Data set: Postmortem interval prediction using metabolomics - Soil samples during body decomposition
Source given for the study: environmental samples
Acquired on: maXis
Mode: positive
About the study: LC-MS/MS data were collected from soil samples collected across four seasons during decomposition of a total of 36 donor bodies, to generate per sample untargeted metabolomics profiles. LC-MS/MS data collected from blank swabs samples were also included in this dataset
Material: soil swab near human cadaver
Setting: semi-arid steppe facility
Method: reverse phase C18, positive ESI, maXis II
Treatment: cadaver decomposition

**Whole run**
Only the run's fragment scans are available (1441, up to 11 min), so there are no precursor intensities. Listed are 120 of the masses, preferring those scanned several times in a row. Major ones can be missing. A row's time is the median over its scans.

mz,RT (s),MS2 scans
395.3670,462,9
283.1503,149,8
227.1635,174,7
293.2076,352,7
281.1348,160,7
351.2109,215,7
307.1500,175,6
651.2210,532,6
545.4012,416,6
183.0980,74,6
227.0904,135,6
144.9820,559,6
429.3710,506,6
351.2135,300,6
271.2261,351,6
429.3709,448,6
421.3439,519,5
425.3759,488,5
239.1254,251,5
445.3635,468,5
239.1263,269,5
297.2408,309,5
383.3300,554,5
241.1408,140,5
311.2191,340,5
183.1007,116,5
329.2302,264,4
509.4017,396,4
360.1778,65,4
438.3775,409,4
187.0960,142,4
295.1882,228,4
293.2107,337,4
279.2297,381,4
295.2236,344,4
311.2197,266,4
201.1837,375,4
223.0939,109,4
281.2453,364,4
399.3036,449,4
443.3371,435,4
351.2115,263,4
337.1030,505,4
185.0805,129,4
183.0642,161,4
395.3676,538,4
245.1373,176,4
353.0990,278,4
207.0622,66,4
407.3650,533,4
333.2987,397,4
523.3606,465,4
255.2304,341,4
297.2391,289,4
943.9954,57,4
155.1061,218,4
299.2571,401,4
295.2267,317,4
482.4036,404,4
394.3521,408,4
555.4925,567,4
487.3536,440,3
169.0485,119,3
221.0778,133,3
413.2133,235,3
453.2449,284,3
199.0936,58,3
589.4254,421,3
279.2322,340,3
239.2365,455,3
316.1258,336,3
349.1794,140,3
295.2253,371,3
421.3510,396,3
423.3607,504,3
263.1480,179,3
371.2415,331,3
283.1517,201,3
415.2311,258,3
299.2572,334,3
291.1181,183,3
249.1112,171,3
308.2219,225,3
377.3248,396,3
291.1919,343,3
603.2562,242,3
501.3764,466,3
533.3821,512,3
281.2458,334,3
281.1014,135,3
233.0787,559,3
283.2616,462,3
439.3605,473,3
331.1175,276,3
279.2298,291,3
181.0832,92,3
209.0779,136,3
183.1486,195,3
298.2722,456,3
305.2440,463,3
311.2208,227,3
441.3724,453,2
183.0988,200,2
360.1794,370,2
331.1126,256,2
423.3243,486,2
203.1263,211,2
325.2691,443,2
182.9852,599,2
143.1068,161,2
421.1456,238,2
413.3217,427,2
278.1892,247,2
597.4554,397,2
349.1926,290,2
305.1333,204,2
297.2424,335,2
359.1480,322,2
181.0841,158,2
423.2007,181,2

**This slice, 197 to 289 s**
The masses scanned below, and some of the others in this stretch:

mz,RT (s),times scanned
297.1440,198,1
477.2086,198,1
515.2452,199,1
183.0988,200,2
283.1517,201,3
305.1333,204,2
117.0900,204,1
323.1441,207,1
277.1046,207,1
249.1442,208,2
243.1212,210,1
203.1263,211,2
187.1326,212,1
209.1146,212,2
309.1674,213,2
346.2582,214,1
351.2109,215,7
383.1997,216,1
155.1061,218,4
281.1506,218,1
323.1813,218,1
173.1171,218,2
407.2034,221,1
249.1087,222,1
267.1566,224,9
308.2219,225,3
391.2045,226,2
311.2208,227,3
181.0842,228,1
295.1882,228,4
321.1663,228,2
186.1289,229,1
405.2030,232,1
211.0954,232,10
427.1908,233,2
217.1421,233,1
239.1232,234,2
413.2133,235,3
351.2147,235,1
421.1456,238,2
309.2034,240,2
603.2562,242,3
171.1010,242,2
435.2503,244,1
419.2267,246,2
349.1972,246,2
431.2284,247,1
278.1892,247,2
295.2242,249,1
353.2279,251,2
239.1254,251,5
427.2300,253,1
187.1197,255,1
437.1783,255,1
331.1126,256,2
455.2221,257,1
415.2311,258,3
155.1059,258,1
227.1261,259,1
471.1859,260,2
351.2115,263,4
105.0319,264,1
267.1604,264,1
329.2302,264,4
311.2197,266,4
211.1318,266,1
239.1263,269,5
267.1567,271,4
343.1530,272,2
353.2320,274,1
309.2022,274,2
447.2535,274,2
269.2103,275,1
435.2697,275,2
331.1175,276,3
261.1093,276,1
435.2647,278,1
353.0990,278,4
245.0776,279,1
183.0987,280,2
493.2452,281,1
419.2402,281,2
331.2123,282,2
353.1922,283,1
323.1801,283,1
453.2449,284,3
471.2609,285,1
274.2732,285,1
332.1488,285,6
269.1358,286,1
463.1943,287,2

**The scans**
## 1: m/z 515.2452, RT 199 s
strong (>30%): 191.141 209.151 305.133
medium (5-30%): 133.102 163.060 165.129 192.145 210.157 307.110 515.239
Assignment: Precursor loses C12H20O10 to 191.141. Ion formula probably C25H39O11+. This scan alone may not settle the call. Some main peaks are unassigned, so the spectrum may be mixed.

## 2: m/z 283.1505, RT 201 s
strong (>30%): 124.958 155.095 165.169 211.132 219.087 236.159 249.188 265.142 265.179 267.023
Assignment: Precursor loses H2O to 265.142. No confident formula. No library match.

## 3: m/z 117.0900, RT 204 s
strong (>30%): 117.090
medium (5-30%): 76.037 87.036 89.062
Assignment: Likely formula C6H12O2 ([M+H]+, ion C6H13O2+).

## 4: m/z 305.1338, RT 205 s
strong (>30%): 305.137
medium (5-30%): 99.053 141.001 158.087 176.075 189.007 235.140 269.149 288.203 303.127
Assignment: No confident formula. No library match.

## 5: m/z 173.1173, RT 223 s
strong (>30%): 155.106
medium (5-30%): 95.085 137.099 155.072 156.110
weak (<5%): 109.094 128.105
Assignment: Precursor loses H2O to 155.106. Likely formula C9H16O3 ([M+H]+, ion C9H17O3+). This scan alone may not settle the call. (p = 0.91).
Structure candidates for C9H16O3 [M+H]+, most likely first:
Hexacyclonate, O=C(O)CC1(CO)CCCCC1, p=0.22
6-(2-hydroxybutyl)oxan-2-one, CCC(O)CC1CCCC(=O)O1, p=0.08
FA 9:1+1O, O=CCCCCCCCC(=O)O, p=0.07
8-oxo-nonanoic acid, CC(=O)CCCCCCC(=O)O, p=0.06
something else, p=0.57

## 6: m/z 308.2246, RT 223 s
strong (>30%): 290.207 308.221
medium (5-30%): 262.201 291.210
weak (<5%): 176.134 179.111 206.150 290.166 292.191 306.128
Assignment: Ion formula probably C18H30NO3+. This scan alone may not settle the call.

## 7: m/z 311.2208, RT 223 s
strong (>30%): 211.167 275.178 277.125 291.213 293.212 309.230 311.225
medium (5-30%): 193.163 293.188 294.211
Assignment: Precursor loses H2O to 293.212. Ion formula probably C18H31O4+. Some main peaks are unassigned, so the spectrum may be mixed.

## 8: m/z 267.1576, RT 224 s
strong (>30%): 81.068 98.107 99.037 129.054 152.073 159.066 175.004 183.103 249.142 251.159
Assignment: Candidate ion formulas, none certain: C15H23O4+ 0.13. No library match.

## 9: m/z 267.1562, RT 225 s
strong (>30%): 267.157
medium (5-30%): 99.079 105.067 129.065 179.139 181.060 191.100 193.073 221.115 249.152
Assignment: Precursor loses C2H6O to 221.115. Ion formula probably C15H23O4+. This scan alone may not settle the call.

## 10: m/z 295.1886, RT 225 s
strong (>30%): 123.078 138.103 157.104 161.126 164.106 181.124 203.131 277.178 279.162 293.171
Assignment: Precursor loses H2O to 277.178. Ion formula probably C17H27O4+. This scan alone may not settle the call. Some main peaks are unassigned, so the spectrum may be mixed.

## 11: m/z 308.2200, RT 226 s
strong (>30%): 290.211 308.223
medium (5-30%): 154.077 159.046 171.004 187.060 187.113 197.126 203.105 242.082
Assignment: Precursor loses H2O to 290.211. Ion formula probably C18H30NO3+. This scan alone may not settle the call.

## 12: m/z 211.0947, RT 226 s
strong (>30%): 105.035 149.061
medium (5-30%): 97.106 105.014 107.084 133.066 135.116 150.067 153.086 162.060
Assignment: Assigned product ions: 149.061 C9H9O2+, 133.066 C9H9O+, 107.084 C8H11+, 105.035 C7H5O+. [M+H]+ of C11H14O4, probably 2-(2-Hydroxyethoxy)ethyl benzoate, O=C(OCCOCCO)c1ccccc1. (p = 0.73). Likely class: Benzene and substituted derivatives.
Structure candidates for C11H14O4 [M+H]+, most likely first:
2-(2-Hydroxyethoxy)ethyl benzoate, O=C(OCCOCCO)c1ccccc1, p=0.73
something else, p=0.27

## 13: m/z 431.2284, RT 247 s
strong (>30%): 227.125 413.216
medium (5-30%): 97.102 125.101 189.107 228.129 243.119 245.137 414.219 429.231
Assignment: Precursor loses H2O to 413.216. Small ions: 97.102 C7H13+. Candidate ion formulas, none certain: C23H29F2N4O2+ 0.11. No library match.

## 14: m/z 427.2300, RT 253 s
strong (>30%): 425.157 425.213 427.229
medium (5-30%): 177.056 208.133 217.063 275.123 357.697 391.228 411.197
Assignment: Composition C20H36NaO8+; not identified further. Another ion of the same compound would help confirm this.

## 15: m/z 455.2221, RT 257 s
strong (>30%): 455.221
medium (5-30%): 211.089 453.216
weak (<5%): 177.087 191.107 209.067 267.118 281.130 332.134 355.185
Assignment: Ion formula probably C21H36NaO9+. This scan alone may not settle the call.

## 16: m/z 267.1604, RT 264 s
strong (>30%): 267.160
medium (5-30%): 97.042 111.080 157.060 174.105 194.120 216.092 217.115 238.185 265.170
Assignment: Ion formula probably C15H23O4+. This scan alone may not settle the call.

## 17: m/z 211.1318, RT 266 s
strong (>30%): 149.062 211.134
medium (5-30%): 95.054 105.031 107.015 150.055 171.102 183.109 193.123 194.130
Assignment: Precursor loses H2O to 193.123. Composition C12H19O3+; not identified further. This scan alone may not settle the call. Some main peaks are unassigned, so the spectrum may be mixed.

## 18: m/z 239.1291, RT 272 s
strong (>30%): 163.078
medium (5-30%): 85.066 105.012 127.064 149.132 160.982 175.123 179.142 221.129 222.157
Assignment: Composition C13H19O4+; not identified further. This scan alone may not settle the call. Some main peaks are unassigned, so the spectrum may be mixed.

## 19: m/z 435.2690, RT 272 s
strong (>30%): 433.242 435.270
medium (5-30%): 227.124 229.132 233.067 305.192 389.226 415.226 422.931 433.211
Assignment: Precursor loses C2H6O to 389.226. No confident formula. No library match.

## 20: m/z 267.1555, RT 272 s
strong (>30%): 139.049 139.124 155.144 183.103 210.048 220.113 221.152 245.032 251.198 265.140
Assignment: Precursor loses CH2O2 to 221.152. Ion formula probably C15H23O4+. This scan alone may not settle the call. Some main peaks are unassigned, so the spectrum may be mixed.

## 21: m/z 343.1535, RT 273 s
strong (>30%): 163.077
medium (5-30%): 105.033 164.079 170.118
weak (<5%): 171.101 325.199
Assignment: Tentatively Di(propylene glycol) dibenzoate, CC(COCC(C)OC(=O)c1ccccc1)OC(=O)c1ccccc1 (C20H22O5, [M+H]+). This scan alone may not settle the call. (p = 0.50).
Structure candidates for C20H22O5 [M+H]+, most likely first:
Di(propylene glycol) dibenzoate, CC(COCC(C)OC(=O)c1ccccc1)OC(=O)c1ccccc1, p=0.50
2-(2-benzoyloxypropoxy)propyl benzoate, CC(COC(=O)c1ccccc1)OCC(C)OC(=O)c1ccccc1, p=0.07
3-(3-benzoyloxypropoxy)propyl benzoate, O=C(OCCCOCCCOC(=O)c1ccccc1)c1ccccc1, p=0.06
something else, p=0.37

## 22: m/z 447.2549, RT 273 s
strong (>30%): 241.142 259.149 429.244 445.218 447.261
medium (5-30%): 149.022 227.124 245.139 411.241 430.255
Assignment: Precursor loses H2O to 429.244. No confident formula. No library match.

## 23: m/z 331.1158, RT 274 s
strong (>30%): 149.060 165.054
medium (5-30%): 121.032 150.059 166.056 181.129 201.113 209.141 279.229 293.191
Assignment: Fragments: 165.054 C9H9O3+, 149.060 C9H9O2+. Ion formula probably C18H19O6+. (p = 0.60)

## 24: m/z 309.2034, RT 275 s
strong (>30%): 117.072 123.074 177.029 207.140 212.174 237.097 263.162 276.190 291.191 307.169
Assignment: Precursor loses H2O to 291.191, C2H6O to 263.162. No confident formula. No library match.

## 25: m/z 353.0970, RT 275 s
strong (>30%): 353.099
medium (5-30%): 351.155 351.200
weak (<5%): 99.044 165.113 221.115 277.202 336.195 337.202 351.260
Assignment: Composition C18H18NaO6+; not identified further. Another ion of the same compound would help confirm this.

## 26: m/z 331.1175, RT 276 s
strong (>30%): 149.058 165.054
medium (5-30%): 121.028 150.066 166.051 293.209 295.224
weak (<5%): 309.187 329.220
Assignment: Fragment formulas: 165.054 C9H9O3+, 149.058 C9H9O2+. Ion formula probably C18H19O6+. (p = 0.60)

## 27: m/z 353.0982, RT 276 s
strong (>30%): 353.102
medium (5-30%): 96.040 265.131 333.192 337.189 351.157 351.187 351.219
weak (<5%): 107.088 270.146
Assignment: Composition C18H18NaO6+; not identified further. Another ion of the same compound would help confirm this.

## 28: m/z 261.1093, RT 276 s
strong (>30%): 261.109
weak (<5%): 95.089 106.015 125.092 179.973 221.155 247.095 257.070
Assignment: Ion formula probably C13H18NaO4+. Another ion of the same compound would help confirm this.

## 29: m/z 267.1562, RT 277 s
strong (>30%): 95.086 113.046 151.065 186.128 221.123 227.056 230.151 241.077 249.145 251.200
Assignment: Precursor loses H2O to 249.145. Ion formula probably C15H23O4+. This scan alone may not settle the call.

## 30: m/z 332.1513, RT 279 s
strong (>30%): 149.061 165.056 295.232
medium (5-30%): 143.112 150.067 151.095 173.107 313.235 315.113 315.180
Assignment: Ion formula probably C18H22NO5+. This scan alone may not settle the call.

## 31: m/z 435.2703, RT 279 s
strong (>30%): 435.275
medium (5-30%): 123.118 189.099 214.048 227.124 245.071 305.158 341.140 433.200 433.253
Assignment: Small ions: 123.118 C9H15+. No confident formula. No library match.

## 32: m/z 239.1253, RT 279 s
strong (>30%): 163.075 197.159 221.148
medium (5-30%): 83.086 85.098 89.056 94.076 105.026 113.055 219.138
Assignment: Ion formula probably C13H19O4+. This scan alone may not settle the call. Some main peaks are unassigned, so the spectrum may be mixed.

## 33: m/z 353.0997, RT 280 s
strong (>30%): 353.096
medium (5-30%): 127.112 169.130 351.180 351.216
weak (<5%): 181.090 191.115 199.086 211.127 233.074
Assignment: Composition C18H18NaO6+; not identified further. Another ion of the same compound would help confirm this.

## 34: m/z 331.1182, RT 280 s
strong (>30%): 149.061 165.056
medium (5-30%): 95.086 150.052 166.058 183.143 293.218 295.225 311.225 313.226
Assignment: Likely formula C18H18O6 ([M+H]+, ion C18H19O6+). (p = 0.92). Likely class: Benzene and substituted derivatives. This scan alone may not settle the call.
Structure candidates for C18H18O6 [M+H]+, most likely first:
O=C(OCCOCCOC(=O)c1ccc(O)cc1)c1ccccc1 (in silico), p=0.07
O=C(OCCOCCOC(=O)c1ccccc1O)c1ccccc1 (in silico), p=0.04
something else, p=0.89

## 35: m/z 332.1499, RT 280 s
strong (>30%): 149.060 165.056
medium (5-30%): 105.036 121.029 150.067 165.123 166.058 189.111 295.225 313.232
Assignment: Ion formula probably C18H22NO5+. (p = 0.85)

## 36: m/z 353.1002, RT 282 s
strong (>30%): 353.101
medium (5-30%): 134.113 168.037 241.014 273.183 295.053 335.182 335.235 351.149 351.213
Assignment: Appears at about the same time as scan 34, and together they fit one molecule, C18H18O6, as [M+H]+ there and [M+Na]+ here. That would make the ion C18H18NaO6+.

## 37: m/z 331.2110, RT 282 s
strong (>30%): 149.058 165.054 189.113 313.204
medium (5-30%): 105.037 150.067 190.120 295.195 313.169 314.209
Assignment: Candidate ion formulas, none certain: C18H27N4O2+ 0.21. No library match.

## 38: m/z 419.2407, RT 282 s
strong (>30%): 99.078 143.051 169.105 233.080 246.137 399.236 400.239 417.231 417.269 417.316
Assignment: Precursor loses HF to 399.236. No confident formula. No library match.

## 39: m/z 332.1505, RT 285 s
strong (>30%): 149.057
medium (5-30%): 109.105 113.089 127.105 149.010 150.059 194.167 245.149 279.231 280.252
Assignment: Composition C18H22NO5+; not identified further. This scan alone may not settle the call. Some main peaks are unassigned, so the spectrum may be mixed.

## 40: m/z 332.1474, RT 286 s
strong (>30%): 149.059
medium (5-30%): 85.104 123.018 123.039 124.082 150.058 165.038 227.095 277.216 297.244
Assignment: Ion formula probably C18H22NO5+. (p = 0.60)

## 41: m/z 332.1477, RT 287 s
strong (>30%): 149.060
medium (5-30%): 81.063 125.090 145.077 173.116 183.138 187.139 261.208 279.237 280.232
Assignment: Assigned ions: 173.116 C9H17O3+, 149.060 C9H9O2+. Ion formula probably C18H22NO5+. (p = 0.60)

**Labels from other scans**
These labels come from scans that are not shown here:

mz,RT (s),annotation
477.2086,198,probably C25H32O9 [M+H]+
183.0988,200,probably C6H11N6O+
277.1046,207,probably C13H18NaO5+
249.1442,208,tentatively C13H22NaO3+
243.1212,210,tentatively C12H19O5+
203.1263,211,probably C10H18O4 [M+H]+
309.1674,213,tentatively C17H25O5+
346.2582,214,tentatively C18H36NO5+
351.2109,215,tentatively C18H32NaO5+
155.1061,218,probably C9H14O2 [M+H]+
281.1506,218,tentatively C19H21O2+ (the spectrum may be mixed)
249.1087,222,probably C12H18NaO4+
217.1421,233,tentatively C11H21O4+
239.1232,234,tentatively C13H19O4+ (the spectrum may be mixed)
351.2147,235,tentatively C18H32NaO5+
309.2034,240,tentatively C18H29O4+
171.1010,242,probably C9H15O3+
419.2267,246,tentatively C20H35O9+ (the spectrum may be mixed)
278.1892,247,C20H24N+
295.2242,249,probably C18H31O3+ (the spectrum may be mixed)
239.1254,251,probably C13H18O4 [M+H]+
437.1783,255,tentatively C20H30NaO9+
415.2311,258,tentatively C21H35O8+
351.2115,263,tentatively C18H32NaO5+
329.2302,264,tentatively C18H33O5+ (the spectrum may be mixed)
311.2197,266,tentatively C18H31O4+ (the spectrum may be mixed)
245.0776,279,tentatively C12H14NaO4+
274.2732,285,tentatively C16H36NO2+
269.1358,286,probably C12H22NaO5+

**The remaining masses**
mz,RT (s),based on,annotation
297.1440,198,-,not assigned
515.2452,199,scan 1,tentatively C25H39O11+ (the spectrum may be mixed)
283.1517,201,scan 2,not assigned
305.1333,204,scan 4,not assigned
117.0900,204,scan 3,probably C6H12O2 [M+H]+
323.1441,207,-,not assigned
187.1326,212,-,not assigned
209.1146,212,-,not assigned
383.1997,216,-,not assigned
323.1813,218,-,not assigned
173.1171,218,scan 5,probably C9H16O3 [M+H]+
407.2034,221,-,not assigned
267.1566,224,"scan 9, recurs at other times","tentatively C15H23O4+ (perhaps background, or a peak's tail)"
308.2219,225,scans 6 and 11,tentatively C18H30NO3+
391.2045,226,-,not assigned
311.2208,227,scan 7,tentatively C18H31O4+ (the spectrum may be mixed)
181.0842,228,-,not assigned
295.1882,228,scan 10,tentatively C17H27O4+ (the spectrum may be mixed)
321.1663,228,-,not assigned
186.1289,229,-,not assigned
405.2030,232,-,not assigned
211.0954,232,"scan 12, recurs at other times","likely 2-(2-Hydroxyethoxy)ethyl benzoate, C11H14O4 [M+H]+, usually a lab contaminant (perhaps background, or a peak's tail)"
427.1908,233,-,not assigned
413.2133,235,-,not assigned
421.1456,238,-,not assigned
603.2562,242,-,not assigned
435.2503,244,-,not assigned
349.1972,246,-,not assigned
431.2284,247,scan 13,not assigned
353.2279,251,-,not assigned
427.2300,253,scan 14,probably C20H36NaO8+
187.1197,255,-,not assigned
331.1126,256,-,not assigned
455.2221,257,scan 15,tentatively C21H36NaO9+
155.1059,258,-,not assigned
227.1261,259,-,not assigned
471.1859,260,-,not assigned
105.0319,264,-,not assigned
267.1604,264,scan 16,tentatively C15H23O4+
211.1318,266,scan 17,probably C12H19O3+ (the spectrum may be mixed)
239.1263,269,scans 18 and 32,probably C13H19O4+ (the spectrum may be mixed)
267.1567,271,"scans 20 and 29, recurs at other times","tentatively C15H23O4+ (the spectrum may be mixed) (perhaps background, or a peak's tail)"
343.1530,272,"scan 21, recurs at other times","tentatively Di(propylene glycol) dibenzoate, C20H22O5 [M+H]+, usually a lab contaminant (perhaps background, or a peak's tail)"
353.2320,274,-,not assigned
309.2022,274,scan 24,not assigned
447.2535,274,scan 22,not assigned
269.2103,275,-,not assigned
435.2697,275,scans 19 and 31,not assigned
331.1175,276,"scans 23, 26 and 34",probably C18H18O6 [M+H]+
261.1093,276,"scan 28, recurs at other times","tentatively C13H18NaO4+ (perhaps background, or a peak's tail)"
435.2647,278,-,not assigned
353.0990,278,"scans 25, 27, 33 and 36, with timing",probably [M+Na]+ of the molecule that gives 331.1175 (C18H18O6)
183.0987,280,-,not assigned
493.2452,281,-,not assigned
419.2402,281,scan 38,not assigned
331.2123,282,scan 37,not assigned
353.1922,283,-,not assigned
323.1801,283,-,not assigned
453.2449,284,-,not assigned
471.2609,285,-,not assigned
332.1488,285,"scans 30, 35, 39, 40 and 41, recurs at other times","tentatively C18H22NO5+ (perhaps background, or a peak's tail)"
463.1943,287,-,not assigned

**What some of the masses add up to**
- At 276 s, 2 masses probably come from one molecule, C18H18O6: 331.1175 [M+H]+ and 353.0990 [M+Na]+.